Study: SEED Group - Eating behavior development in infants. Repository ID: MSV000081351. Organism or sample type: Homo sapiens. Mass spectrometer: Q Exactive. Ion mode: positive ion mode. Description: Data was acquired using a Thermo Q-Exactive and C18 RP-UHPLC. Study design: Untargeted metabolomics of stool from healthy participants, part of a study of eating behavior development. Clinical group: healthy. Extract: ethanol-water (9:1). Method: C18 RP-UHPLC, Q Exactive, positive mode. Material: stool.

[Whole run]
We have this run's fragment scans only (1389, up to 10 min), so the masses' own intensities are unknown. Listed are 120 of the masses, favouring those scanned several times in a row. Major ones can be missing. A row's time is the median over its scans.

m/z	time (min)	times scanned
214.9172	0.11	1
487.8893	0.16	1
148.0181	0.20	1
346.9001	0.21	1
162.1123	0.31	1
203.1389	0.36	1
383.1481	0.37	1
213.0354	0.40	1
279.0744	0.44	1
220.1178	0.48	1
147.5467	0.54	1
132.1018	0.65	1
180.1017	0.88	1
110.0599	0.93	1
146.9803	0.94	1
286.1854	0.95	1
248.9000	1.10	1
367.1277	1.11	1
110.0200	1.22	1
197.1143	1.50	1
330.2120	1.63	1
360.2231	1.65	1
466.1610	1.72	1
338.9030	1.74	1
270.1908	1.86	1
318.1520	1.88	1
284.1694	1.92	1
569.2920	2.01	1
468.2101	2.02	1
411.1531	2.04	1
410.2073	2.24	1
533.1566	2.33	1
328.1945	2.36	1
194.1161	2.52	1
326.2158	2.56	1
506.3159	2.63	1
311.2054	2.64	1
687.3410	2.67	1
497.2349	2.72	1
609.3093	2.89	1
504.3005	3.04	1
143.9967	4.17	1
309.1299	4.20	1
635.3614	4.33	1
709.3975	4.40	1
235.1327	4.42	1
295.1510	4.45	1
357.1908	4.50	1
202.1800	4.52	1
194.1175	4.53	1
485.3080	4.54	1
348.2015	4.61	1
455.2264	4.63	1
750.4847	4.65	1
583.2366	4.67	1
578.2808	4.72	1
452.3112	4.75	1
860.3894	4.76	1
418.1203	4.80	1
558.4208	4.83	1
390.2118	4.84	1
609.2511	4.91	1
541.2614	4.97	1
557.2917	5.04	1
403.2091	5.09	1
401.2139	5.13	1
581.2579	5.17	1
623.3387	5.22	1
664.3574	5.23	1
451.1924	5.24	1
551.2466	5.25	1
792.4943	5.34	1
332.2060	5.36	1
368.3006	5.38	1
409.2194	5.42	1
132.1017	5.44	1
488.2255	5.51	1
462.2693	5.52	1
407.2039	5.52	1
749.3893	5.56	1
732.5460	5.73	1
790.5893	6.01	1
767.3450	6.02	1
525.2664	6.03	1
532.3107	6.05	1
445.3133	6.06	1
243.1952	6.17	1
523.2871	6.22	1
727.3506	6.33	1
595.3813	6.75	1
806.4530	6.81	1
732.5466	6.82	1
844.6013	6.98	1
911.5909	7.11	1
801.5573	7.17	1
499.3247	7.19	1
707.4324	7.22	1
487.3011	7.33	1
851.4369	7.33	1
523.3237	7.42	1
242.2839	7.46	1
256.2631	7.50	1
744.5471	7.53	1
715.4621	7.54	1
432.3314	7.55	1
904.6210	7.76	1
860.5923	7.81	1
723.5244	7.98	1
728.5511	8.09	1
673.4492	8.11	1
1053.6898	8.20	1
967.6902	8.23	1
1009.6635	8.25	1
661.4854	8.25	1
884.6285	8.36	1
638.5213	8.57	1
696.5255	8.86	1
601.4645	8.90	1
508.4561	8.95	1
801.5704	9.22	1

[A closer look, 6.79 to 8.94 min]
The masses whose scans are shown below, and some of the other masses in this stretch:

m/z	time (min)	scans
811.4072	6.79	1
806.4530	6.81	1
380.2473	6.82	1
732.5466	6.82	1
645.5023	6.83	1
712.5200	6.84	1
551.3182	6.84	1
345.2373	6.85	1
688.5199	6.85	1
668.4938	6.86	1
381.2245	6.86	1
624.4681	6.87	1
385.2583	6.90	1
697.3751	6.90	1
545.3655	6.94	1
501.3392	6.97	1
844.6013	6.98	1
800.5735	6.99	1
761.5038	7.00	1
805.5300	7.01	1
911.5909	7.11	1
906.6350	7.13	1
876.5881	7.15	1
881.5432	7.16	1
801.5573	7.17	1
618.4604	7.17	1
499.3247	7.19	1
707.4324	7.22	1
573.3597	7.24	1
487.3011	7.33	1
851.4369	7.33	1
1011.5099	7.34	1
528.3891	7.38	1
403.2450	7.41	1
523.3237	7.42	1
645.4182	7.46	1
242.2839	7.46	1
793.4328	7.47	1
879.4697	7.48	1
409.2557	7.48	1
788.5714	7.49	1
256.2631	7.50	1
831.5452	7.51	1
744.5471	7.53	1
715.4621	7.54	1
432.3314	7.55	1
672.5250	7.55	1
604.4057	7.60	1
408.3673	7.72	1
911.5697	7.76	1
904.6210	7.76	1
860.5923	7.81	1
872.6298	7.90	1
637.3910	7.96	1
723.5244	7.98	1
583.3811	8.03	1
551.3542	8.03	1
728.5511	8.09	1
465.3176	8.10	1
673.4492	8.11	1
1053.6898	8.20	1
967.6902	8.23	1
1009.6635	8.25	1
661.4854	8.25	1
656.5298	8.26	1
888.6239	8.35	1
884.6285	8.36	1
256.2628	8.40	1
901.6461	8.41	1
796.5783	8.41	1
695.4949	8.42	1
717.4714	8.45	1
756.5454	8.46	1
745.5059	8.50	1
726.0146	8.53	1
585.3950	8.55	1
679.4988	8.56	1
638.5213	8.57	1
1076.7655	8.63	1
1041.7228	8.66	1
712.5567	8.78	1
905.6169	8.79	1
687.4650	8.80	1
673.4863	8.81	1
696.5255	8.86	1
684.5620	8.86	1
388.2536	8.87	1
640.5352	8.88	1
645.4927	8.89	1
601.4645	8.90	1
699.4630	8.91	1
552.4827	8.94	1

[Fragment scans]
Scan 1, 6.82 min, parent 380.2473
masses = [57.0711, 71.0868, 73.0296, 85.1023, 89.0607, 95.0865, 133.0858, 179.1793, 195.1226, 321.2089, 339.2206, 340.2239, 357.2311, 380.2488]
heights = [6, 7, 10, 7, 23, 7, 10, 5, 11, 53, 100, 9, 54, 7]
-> Not annotated.

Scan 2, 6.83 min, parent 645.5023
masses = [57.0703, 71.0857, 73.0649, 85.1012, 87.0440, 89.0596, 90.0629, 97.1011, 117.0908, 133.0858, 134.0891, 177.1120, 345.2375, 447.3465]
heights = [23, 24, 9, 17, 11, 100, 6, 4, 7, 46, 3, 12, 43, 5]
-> By mass alone: 89.0596 C4H9O2+, 87.0440 C4H7O2+, 85.1012 C6H13+, 73.0649 C4H9O+, 71.0857 C5H11+, 57.0703 C4H9+. Ranked ion formulas (unconfirmed): C35H69N2O8+ 0.24.

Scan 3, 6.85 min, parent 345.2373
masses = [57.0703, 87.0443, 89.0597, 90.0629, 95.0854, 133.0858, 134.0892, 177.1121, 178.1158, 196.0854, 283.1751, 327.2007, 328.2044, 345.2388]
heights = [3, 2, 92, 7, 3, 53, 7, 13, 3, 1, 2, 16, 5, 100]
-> By mass alone: 89.0597 C4H9O2+.

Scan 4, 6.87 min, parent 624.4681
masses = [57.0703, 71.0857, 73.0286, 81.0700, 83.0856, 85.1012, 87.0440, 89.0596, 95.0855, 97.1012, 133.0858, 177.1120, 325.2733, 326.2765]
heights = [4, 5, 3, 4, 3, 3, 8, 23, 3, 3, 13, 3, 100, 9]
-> Tentative composition C32H66NO10+. (p = 0.59).
Assigned peaks:
71.0857 = C5H11+
87.0440 = C4H7O2+
89.0596 = C4H9O2+
325.2733 = C20H37O3+

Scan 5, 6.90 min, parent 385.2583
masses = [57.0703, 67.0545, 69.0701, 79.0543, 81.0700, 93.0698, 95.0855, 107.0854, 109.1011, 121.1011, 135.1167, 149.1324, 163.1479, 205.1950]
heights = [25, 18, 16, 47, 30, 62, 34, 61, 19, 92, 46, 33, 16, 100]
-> C21H37O6+; most likely C21H36O6 as [M+H]+. No structure assigned. (p = 0.84).
Assigned peaks:
57.0703 = C4H9+
67.0545 = C5H7+
69.0701 = C5H9+
79.0543 = C6H7+
81.0700 = C6H9+
93.0698 = C7H9+
95.0855 = C7H11+
107.0854 = C8H11+
109.1011 = C8H13+
121.1011 = C9H13+
135.1167 = C10H15+
149.1324 = C11H17+
163.1479 = C12H19+
205.1950 = C15H25+

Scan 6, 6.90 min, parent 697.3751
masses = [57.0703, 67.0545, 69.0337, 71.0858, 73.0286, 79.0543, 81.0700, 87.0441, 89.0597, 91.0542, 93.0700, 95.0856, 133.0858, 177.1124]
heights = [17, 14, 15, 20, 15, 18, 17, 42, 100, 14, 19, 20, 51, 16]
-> By mass alone: 95.0856 C7H11+, 93.0700 C7H9+, 91.0542 C7H7+, 89.0597 C4H9O2+, 87.0441 C4H7O2+, 81.0700 C6H9+, 79.0543 C6H7+, 73.0286 C3H5O2+, 71.0858 C5H11+, 69.0337 C4H5O+, 67.0545 C5H7+, 57.0703 C4H9+. Ranked ion formulas (unconfirmed): C31H57N2O15+ 0.18; C36H57O13+ 0.10.

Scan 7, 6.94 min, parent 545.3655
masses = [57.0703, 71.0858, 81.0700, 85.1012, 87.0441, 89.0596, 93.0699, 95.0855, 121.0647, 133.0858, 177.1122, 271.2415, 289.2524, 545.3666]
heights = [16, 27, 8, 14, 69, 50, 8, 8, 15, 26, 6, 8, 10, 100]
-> By mass alone: 121.0647 C8H9O+, 95.0855 C7H11+, 93.0699 C7H9+, 89.0596 C4H9O2+, 87.0441 C4H7O2+, 85.1012 C6H13+, 81.0700 C6H9+, 71.0858 C5H11+, 57.0703 C4H9+. Ranked ion formulas (unconfirmed): C29H53O9+ 0.13.

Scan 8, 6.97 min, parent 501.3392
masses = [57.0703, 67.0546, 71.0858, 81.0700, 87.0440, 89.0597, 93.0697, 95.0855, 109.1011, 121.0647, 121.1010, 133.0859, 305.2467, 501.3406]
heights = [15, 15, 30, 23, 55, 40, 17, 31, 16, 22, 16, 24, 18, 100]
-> By mass alone: 121.1010 C9H13+, 121.0647 C8H9O+, 109.1011 C8H13+, 95.0855 C7H11+, 93.0697 C7H9+, 89.0597 C4H9O2+, 87.0440 C4H7O2+, 81.0700 C6H9+, 71.0858 C5H11+, 67.0546 C5H7+, 57.0703 C4H9+. Ranked ion formulas (unconfirmed): C27H49O8+ 0.12. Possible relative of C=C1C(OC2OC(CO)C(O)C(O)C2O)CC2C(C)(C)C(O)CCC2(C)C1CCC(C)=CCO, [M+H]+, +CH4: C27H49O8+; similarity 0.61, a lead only.

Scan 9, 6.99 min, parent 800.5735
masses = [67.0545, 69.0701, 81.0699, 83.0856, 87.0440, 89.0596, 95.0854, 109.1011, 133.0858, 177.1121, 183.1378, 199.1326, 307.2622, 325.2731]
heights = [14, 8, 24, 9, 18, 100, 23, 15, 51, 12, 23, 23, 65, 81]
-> Tentative composition C40H82NO14+. (p = 0.58).
Structure candidates for C40H78O14 [M+NH4]+, most likely first:
0.19 CCCCCCC(O)CC=CCCCCCCCC(=O)OCCOCCOCCOCCOCCOCCOCCOCCOCCOCCOCCO (in silico)
0.81 none of these
Assigned peaks:
67.0545 = C5H7+
69.0701 = C5H9+
81.0699 = C6H9+
83.0856 = C6H11+
87.0440 = C4H7O2+
89.0596 = C4H9O2+
95.0854 = C7H11+
109.1011 = C8H13+
183.1378 = C11H19O2+
199.1326 = C11H19O3+
307.2622 = C20H35O2+
325.2731 = C20H37O3+

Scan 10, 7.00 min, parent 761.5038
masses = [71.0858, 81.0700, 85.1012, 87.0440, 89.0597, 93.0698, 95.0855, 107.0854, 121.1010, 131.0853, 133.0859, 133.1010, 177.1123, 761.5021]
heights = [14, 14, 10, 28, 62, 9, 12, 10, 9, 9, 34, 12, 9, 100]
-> By mass alone: 131.0853 C10H11+, 121.1010 C9H13+, 107.0854 C8H11+, 95.0855 C7H11+, 93.0698 C7H9+, 89.0597 C4H9O2+, 87.0440 C4H7O2+, 85.1012 C6H13+, 81.0700 C6H9+, 71.0858 C5H11+.

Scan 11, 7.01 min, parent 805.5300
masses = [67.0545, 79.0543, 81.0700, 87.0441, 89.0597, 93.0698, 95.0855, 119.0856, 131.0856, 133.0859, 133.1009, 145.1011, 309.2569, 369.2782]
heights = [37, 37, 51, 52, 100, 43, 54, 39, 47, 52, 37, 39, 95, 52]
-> By mass alone: 145.1011 C11H13+, 131.0856 C10H11+, 119.0856 C9H11+, 95.0855 C7H11+, 93.0698 C7H9+, 89.0597 C4H9O2+, 87.0441 C4H7O2+, 81.0700 C6H9+, 79.0543 C6H7+, 67.0545 C5H7+.

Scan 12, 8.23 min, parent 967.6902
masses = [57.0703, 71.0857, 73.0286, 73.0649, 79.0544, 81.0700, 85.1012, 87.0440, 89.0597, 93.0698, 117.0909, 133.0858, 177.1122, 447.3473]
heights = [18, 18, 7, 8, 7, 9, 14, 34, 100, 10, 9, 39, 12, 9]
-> By mass alone: 93.0698 C7H9+, 89.0597 C4H9O2+, 87.0440 C4H7O2+, 85.1012 C6H13+, 81.0700 C6H9+, 79.0544 C6H7+, 73.0649 C4H9O+, 73.0286 C3H5O2+, 71.0857 C5H11+, 57.0703 C4H9+.

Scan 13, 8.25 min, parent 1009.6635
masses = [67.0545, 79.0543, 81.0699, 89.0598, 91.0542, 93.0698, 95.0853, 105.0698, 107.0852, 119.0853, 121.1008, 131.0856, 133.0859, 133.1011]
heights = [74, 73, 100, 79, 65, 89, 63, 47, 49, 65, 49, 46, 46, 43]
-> By mass alone: 131.0856 C10H11+, 121.1008 C9H13+, 119.0853 C9H11+, 107.0852 C8H11+, 105.0698 C8H9+, 95.0853 C7H11+, 93.0698 C7H9+, 91.0542 C7H7+, 89.0598 C4H9O2+, 81.0699 C6H9+, 79.0543 C6H7+, 67.0545 C5H7+.

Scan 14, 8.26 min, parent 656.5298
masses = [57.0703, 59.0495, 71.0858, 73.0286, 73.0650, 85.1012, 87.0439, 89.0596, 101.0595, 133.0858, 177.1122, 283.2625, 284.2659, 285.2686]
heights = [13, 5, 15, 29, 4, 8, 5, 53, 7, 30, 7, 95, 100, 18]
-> Ion formula C34H74NO10+; adduct and structure open. (p = 0.98). Class: Organooxygen compounds.
Assigned peaks:
57.0703 = C4H9+
59.0495 = C3H7O+
71.0858 = C5H11+
73.0286 = C3H5O2+
73.0650 = C4H9O+
85.1012 = C6H13+
87.0439 = C4H7O2+
101.0595 = C5H9O2+
283.2625 = C18H35O2+

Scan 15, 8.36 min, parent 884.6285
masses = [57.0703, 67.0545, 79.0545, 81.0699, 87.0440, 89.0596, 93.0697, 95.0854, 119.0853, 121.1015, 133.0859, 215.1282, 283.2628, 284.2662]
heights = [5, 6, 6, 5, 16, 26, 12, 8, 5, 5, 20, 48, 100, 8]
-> By mass alone: 121.1015 C9H13+, 119.0853 C9H11+, 95.0854 C7H11+, 93.0697 C7H9+, 89.0596 C4H9O2+, 87.0440 C4H7O2+, 81.0699 C6H9+, 79.0545 C6H7+, 67.0545 C5H7+, 57.0703 C4H9+.

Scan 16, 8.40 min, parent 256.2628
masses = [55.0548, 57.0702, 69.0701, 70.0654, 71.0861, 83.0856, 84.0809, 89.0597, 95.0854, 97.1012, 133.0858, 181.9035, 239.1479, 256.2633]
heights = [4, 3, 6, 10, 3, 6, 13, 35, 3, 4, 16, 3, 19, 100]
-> C16H34NO+; most likely C16H33NO as [M+H]+. No structure assigned.

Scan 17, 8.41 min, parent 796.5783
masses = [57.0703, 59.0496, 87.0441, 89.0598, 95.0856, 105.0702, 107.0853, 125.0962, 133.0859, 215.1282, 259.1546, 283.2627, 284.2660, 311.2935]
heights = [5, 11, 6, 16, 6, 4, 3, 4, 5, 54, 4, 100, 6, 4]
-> By mass alone: 95.0856 C7H11+, 89.0598 C4H9O2+, 87.0441 C4H7O2+, 59.0496 C3H7O+.

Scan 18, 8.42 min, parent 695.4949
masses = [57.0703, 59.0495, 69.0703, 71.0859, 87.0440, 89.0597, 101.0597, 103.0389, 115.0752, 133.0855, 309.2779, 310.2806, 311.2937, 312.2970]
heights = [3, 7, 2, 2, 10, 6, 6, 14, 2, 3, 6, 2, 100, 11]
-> Likely CCCCCCCCCCCCCCCCCC(=O)OCCOCCOCCOCCOCCOCCOCCOCCOCC(=O)O or a close isomer (C36H70O12, [M+H]+). (p = 0.70).
Assigned peaks:
59.0495 = C3H7O+
87.0440 = C4H7O2+
89.0597 = C4H9O2+
101.0597 = C5H9O2+
103.0389 = C4H7O3+
309.2779 = C20H37O2+
311.2937 = C20H39O2+

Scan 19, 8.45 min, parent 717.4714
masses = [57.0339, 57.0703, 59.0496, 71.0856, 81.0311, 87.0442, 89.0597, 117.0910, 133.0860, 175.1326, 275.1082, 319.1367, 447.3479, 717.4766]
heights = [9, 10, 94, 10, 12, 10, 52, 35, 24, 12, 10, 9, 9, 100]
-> Tentative composition C36H70NaO12+. This scan alone may not settle the call. (p = 0.76).
Structure candidates for C36H70O12 [M+Na]+, most likely first:
0.31 CCCCCCCCCCCCCCCCCC(=O)OCCOCCOCCOCCOCCOCCOCCOCCOCC(=O)O
0.69 none of these
Assigned peaks:
57.0339 = C3H5O+
57.0703 = C4H9+
59.0496 = C3H7O+
71.0856 = C5H11+
81.0311 = C3H6NaO+
87.0442 = C4H7O2+
89.0597 = C4H9O2+
117.0910 = C6H13O2+
175.1326 = C9H19O3+
319.1367 = C12H24NaO8+
717.4766 = precursor

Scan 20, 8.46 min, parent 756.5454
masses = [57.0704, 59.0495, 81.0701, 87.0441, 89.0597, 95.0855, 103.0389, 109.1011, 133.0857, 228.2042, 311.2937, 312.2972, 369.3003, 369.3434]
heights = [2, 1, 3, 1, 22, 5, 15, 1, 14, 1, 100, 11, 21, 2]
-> Likely CCCCCCCCCCCCCCCCCC(=O)OCCOCCOCCOCCOCCOCCOCCOCCOCCOCC(=O)O or a close isomer (C38H74O13, [M+NH4]+). (p = 0.72).
Assigned peaks:
89.0597 = C4H9O2+
95.0855 = C7H11+
103.0389 = C4H7O3+
311.2937 = C20H39O2+
369.3003 = C22H41O4+

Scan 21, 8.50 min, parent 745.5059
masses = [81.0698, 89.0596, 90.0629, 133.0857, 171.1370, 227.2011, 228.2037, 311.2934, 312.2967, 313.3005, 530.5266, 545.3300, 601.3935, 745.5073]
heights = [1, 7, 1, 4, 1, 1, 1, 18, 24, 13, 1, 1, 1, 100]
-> Tentative composition C38H74NaO12+.

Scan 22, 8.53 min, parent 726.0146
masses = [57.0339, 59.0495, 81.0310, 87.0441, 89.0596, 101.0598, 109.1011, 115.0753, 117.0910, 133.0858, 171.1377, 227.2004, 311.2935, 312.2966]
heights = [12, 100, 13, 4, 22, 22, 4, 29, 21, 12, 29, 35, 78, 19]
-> By mass alone: 117.0910 C6H13O2+, 115.0753 C6H11O2+, 101.0598 C5H9O2+, 89.0596 C4H9O2+, 59.0495 C3H7O+, 57.0339 C3H5O+.

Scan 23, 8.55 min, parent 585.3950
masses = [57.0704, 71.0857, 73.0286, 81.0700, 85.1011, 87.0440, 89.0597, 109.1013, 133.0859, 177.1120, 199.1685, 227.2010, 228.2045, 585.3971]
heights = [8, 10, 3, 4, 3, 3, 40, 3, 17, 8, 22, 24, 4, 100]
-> [M+Na]+ of C30H58O9; a weak lead is CCCCCCCCCCCCCCCCCC(=O)OCCOCCOCCOCCOCCOCC(=O)O or something close to it. This scan alone may not settle the call. (p = 0.58).
Assigned peaks:
57.0704 = C4H9+
71.0857 = C5H11+
73.0286 = C3H5O2+
81.0700 = C6H9+
85.1011 = C6H13+
87.0440 = C4H7O2+
89.0597 = C4H9O2+
109.1013 = C8H13+
199.1685 = C12H23O2+
227.2010 = C14H27O2+
585.3971 = precursor

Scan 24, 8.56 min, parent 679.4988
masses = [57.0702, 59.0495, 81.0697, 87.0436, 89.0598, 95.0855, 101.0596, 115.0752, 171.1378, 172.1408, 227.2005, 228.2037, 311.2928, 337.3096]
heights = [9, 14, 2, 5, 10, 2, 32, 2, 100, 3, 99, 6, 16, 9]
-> Tentative composition C36H71O11+. (p = 0.72).
Assigned peaks:
57.0702 = C4H9+
59.0495 = C3H7O+
87.0436 = C4H7O2+
89.0598 = C4H9O2+
101.0596 = C5H9O2+
171.1378 = C10H19O2+
227.2005 = C14H27O2+
311.2928 = C20H39O2+
337.3096 = C22H41O2+

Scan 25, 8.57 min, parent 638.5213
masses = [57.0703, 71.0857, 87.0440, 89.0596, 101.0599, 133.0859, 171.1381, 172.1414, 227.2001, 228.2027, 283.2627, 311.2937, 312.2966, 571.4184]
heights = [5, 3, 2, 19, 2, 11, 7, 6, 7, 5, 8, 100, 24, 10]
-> [M+NH4]+ of C34H68O9; a weak lead is CCCCCCCCCCCCCCCCCC(=O)OCCOCCOCCOCCOCCOCCOCCOCC or something close to it. (p = 0.64). Class: Fatty Acyls.
Assigned peaks:
57.0703 = C4H9+
171.1381 = C10H19O2+
227.2001 = C14H27O2+
283.2627 = C18H35O2+
311.2937 = C20H39O2+

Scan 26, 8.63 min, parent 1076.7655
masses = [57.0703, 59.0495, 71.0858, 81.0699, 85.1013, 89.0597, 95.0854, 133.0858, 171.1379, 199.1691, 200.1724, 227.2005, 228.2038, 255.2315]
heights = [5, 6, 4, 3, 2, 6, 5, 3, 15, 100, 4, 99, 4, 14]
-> By mass alone: 171.1379 C10H19O2+, 89.0597 C4H9O2+, 59.0495 C3H7O+.

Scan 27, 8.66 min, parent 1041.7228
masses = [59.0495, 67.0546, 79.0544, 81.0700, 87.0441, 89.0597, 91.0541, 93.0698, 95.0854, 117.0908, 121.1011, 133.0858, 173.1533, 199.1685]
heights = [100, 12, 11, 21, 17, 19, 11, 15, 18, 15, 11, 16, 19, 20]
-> Tentative composition C52H106NaO18+. Another ion of the same compound would help confirm this. (p = 0.65).
Assigned peaks:
59.0495 = C3H7O+
67.0546 = C5H7+
79.0544 = C6H7+
81.0700 = C6H9+
87.0441 = C4H7O2+
89.0597 = C4H9O2+
91.0541 = C7H7+
93.0698 = C7H9+
95.0854 = C7H11+
117.0908 = C6H13O2+
121.1011 = C9H13+
173.1533 = C10H21O2+
199.1685 = C12H23O2+

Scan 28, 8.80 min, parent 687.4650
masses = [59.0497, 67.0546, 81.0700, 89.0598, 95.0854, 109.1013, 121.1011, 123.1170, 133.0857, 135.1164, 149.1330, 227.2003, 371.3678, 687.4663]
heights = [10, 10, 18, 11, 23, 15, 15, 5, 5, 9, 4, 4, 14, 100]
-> Tentative composition C35H68NaO11+. Another ion of the same compound would help confirm this. (p = 0.72).
Assigned peaks:
59.0497 = C3H7O+
67.0546 = C5H7+
81.0700 = C6H9+
89.0598 = C4H9O2+
95.0854 = C7H11+
109.1013 = C8H13+
121.1011 = C9H13+
123.1170 = C9H15+
135.1164 = C10H15+
149.1330 = C11H17+
227.2003 = C14H27O2+
371.3678 = C27H47+
687.4663 = precursor

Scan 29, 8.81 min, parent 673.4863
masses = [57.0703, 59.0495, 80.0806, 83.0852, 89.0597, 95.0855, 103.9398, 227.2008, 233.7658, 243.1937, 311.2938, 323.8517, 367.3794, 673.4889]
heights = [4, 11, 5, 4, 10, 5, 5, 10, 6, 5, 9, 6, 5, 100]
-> Tentative composition C35H70NaO10+. Another ion of the same compound would help confirm this. (p = 0.59).
Assigned peaks:
57.0703 = C4H9+
59.0495 = C3H7O+
83.0852 = C6H11+
95.0855 = C7H11+
227.2008 = C14H27O2+
311.2938 = C20H39O2+
673.4889 = precursor

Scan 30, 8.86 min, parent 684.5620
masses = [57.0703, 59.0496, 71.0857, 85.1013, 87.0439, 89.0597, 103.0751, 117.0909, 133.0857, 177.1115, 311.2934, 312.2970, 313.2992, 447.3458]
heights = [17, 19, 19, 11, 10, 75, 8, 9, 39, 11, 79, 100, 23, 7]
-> Ion formula C36H78NO10+; adduct and structure open. (p = 0.99). Class: Organooxygen compounds.
Assigned peaks:
57.0703 = C4H9+
59.0496 = C3H7O+
71.0857 = C5H11+
85.1013 = C6H13+
87.0439 = C4H7O2+
103.0751 = C5H11O2+
117.0909 = C6H13O2+
311.2934 = C20H39O2+

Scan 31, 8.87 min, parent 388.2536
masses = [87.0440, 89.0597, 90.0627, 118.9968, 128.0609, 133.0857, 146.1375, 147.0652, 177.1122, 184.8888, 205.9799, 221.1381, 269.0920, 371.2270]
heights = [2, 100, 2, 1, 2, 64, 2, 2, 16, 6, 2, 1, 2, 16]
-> [M+NH4]+ of C16H34O9, probably Octaethylene glycol, OCCOCCOCCOCCOCCOCCOCCOCCO. (p = 0.90).
Structure candidates for C16H34O9 [M+NH4]+, most likely first:
0.90 Octaethylene glycol, OCCOCCOCCOCCOCCOCCOCCOCCO
0.10 none of these
Assigned peaks:
89.0597 = C4H9O2+ (piece *CCOCCO)
371.2270 = C16H35O9+

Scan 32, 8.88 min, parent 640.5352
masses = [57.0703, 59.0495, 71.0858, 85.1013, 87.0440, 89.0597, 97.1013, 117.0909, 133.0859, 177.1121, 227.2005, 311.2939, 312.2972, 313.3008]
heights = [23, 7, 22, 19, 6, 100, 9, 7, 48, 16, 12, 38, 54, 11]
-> [M+NH4]+ of C34H70O9; a weak lead is CCCCCCCCCCCCCCCCCCOCCOCCOCCOCCOCCOCCOCCOCCO or something close to it. (p = 0.53). Class: Organooxygen compounds.
Assigned peaks:
57.0703 = C4H9+
59.0495 = C3H7O+
71.0858 = C5H11+
85.1013 = C6H13+
87.0440 = C4H7O2+
97.1013 = C7H13+
117.0909 = C6H13O2+
227.2005 = C14H27O2+
311.2939 = C20H39O2+

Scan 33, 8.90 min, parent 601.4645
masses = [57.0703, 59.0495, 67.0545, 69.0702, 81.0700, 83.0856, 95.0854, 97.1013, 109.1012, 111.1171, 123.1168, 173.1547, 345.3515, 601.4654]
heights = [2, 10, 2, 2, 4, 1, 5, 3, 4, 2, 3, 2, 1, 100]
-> C32H66NaO8+; most likely C32H66O8 as [M+Na]+. No structure assigned. Another ion of the same compound would help confirm this. (p = 0.85).
Assigned peaks:
57.0703 = C4H9+
59.0495 = C3H7O+
67.0545 = C5H7+
69.0702 = C5H9+
81.0700 = C6H9+
83.0856 = C6H11+
95.0854 = C7H11+
97.1013 = C7H13+
109.1012 = C8H13+
111.1171 = C8H15+
123.1168 = C9H15+
601.4654 = precursor

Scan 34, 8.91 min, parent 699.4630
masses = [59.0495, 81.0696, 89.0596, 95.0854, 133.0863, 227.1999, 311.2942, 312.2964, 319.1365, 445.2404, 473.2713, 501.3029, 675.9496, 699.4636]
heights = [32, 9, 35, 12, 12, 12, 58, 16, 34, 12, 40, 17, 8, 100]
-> By mass alone: 95.0854 C7H11+, 89.0596 C4H9O2+, 81.0696 C6H9+, 59.0495 C3H7O+. Ranked ion formulas (unconfirmed): C33H67N2O13+ 0.10.

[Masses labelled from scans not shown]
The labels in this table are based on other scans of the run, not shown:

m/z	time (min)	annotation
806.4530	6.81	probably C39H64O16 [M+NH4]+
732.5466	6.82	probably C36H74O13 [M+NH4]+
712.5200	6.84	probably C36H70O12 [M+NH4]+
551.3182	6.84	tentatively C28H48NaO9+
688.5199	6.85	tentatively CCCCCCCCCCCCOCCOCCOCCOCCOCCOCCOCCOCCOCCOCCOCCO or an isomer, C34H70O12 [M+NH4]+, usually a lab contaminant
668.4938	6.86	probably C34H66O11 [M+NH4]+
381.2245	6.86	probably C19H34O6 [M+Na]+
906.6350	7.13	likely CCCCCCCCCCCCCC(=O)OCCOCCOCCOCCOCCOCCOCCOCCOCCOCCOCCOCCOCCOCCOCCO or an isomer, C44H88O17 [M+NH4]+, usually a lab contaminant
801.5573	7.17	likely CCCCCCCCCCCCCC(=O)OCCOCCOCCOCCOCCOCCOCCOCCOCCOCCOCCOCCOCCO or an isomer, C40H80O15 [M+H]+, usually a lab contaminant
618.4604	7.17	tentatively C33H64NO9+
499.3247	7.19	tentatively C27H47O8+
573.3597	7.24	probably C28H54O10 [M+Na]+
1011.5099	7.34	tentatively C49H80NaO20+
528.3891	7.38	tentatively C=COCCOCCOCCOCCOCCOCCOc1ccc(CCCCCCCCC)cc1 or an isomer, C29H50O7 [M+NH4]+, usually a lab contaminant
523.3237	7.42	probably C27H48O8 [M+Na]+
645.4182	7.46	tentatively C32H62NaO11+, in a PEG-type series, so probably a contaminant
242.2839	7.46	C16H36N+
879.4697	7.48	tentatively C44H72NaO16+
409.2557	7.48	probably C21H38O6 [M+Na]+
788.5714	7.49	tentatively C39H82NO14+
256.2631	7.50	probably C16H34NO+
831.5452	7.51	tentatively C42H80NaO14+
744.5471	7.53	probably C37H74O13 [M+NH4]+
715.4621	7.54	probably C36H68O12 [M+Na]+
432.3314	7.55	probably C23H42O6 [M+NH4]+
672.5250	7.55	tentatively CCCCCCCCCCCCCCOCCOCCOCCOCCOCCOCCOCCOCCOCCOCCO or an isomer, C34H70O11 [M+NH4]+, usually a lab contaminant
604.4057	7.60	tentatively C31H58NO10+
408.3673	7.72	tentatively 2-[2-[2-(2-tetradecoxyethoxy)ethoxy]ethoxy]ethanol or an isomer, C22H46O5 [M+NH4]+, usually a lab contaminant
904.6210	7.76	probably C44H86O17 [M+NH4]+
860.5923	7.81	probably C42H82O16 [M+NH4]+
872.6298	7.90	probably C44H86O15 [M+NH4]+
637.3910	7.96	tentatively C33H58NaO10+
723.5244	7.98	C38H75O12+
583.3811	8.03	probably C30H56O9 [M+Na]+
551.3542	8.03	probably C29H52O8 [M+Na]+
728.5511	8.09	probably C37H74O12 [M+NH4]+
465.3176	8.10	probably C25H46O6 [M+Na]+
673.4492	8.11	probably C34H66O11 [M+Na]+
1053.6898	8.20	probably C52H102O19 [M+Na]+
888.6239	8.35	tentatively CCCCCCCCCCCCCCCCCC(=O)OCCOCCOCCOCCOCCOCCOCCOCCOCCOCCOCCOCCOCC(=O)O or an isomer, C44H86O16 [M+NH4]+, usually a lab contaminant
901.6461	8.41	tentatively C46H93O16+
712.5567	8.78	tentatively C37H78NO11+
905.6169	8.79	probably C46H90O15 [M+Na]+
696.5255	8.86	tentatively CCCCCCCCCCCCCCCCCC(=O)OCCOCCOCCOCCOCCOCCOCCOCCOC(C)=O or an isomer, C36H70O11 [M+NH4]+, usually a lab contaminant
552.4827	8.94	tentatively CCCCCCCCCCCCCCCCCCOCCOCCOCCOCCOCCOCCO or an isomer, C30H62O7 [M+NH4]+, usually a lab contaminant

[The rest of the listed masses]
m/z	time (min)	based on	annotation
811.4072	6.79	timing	probably [M+Na]+ of the molecule that gives 806.4530 (C39H64O16)
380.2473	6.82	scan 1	unknown
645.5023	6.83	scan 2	unknown
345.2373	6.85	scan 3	unknown
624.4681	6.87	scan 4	tentatively C32H66NO10+
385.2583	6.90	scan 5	probably C21H36O6 [M+H]+
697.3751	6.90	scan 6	unknown
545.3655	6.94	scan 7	unknown
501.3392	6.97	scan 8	unknown
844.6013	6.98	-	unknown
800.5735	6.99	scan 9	tentatively C40H82NO14+
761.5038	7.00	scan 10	unknown
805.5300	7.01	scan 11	unknown
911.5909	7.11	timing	probably [M+Na]+ of the molecule that gives 906.6350 (C44H88O17), usually a lab contaminant
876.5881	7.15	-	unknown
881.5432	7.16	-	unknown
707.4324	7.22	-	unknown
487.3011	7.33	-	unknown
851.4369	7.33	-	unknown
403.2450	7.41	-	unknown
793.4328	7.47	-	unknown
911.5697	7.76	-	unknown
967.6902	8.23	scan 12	unknown
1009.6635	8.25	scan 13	unknown
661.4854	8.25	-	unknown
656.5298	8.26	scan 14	C34H74NO10+
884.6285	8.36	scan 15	unknown
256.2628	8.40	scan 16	probably C16H33NO [M+H]+
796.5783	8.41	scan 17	unknown
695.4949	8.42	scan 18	likely CCCCCCCCCCCCCCCCCC(=O)OCCOCCOCCOCCOCCOCCOCCOCCOCC(=O)O or an isomer, C36H70O12 [M+H]+, usually a lab contaminant
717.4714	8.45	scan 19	tentatively C36H70NaO12+
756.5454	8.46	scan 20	likely CCCCCCCCCCCCCCCCCC(=O)OCCOCCOCCOCCOCCOCCOCCOCCOCCOCC(=O)O or an isomer, C38H74O13 [M+NH4]+, usually a lab contaminant
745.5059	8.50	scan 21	tentatively C38H74NaO12+
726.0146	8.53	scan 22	unknown
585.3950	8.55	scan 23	tentatively CCCCCCCCCCCCCCCCCC(=O)OCCOCCOCCOCCOCCOCC(=O)O or an isomer, C30H58O9 [M+Na]+, usually a lab contaminant
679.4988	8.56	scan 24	tentatively C36H71O11+
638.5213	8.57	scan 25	tentatively CCCCCCCCCCCCCCCCCC(=O)OCCOCCOCCOCCOCCOCCOCCOCC or an isomer, C34H68O9 [M+NH4]+, usually a lab contaminant
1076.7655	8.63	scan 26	unknown
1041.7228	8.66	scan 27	tentatively C52H106NaO18+
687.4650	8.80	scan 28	tentatively C35H68NaO11+
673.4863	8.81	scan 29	tentatively C35H70NaO10+
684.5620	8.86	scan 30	C36H78NO10+
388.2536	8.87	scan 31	likely Octaethylene glycol, C16H34O9 [M+NH4]+, usually a lab contaminant
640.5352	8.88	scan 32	tentatively CCCCCCCCCCCCCCCCCCOCCOCCOCCOCCOCCOCCOCCOCCO or an isomer, C34H70O9 [M+NH4]+, usually a lab contaminant
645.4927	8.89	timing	probably [M+Na]+ of the molecule that gives 640.5352 (tentatively CCCCCCCCCCCCCCCCCCOCCOCCOCCOCCOCCOCCOCCOCCO or an isomer), usually a lab contaminant
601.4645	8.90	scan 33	probably C32H66O8 [M+Na]+
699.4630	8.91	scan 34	unknown

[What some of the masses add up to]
- At 6.81 min, 2 masses probably come from one molecule, C39H64O16: 806.4530 [M+NH4]+ and 811.4072 [M+Na]+.
- At 7.13 min, 2 masses probably come from one molecule, likely CCCCCCCCCCCCCC(=O)OCCOCCOCCOCCOCCOCCOCCOCCOCCOCCOCCOCCOCCOCCOCCO or an isomer (C44H88O17), usually a lab contaminant: 906.6350 [M+NH4]+ and 911.5909 [M+Na]+.
- At 8.88 min, 2 masses probably come from one molecule, tentatively CCCCCCCCCCCCCCCCCCOCCOCCOCCOCCOCCOCCOCCOCCO or an isomer (C34H70O9), usually a lab contaminant: 640.5352 [M+NH4]+ and 645.4927 [M+Na]+.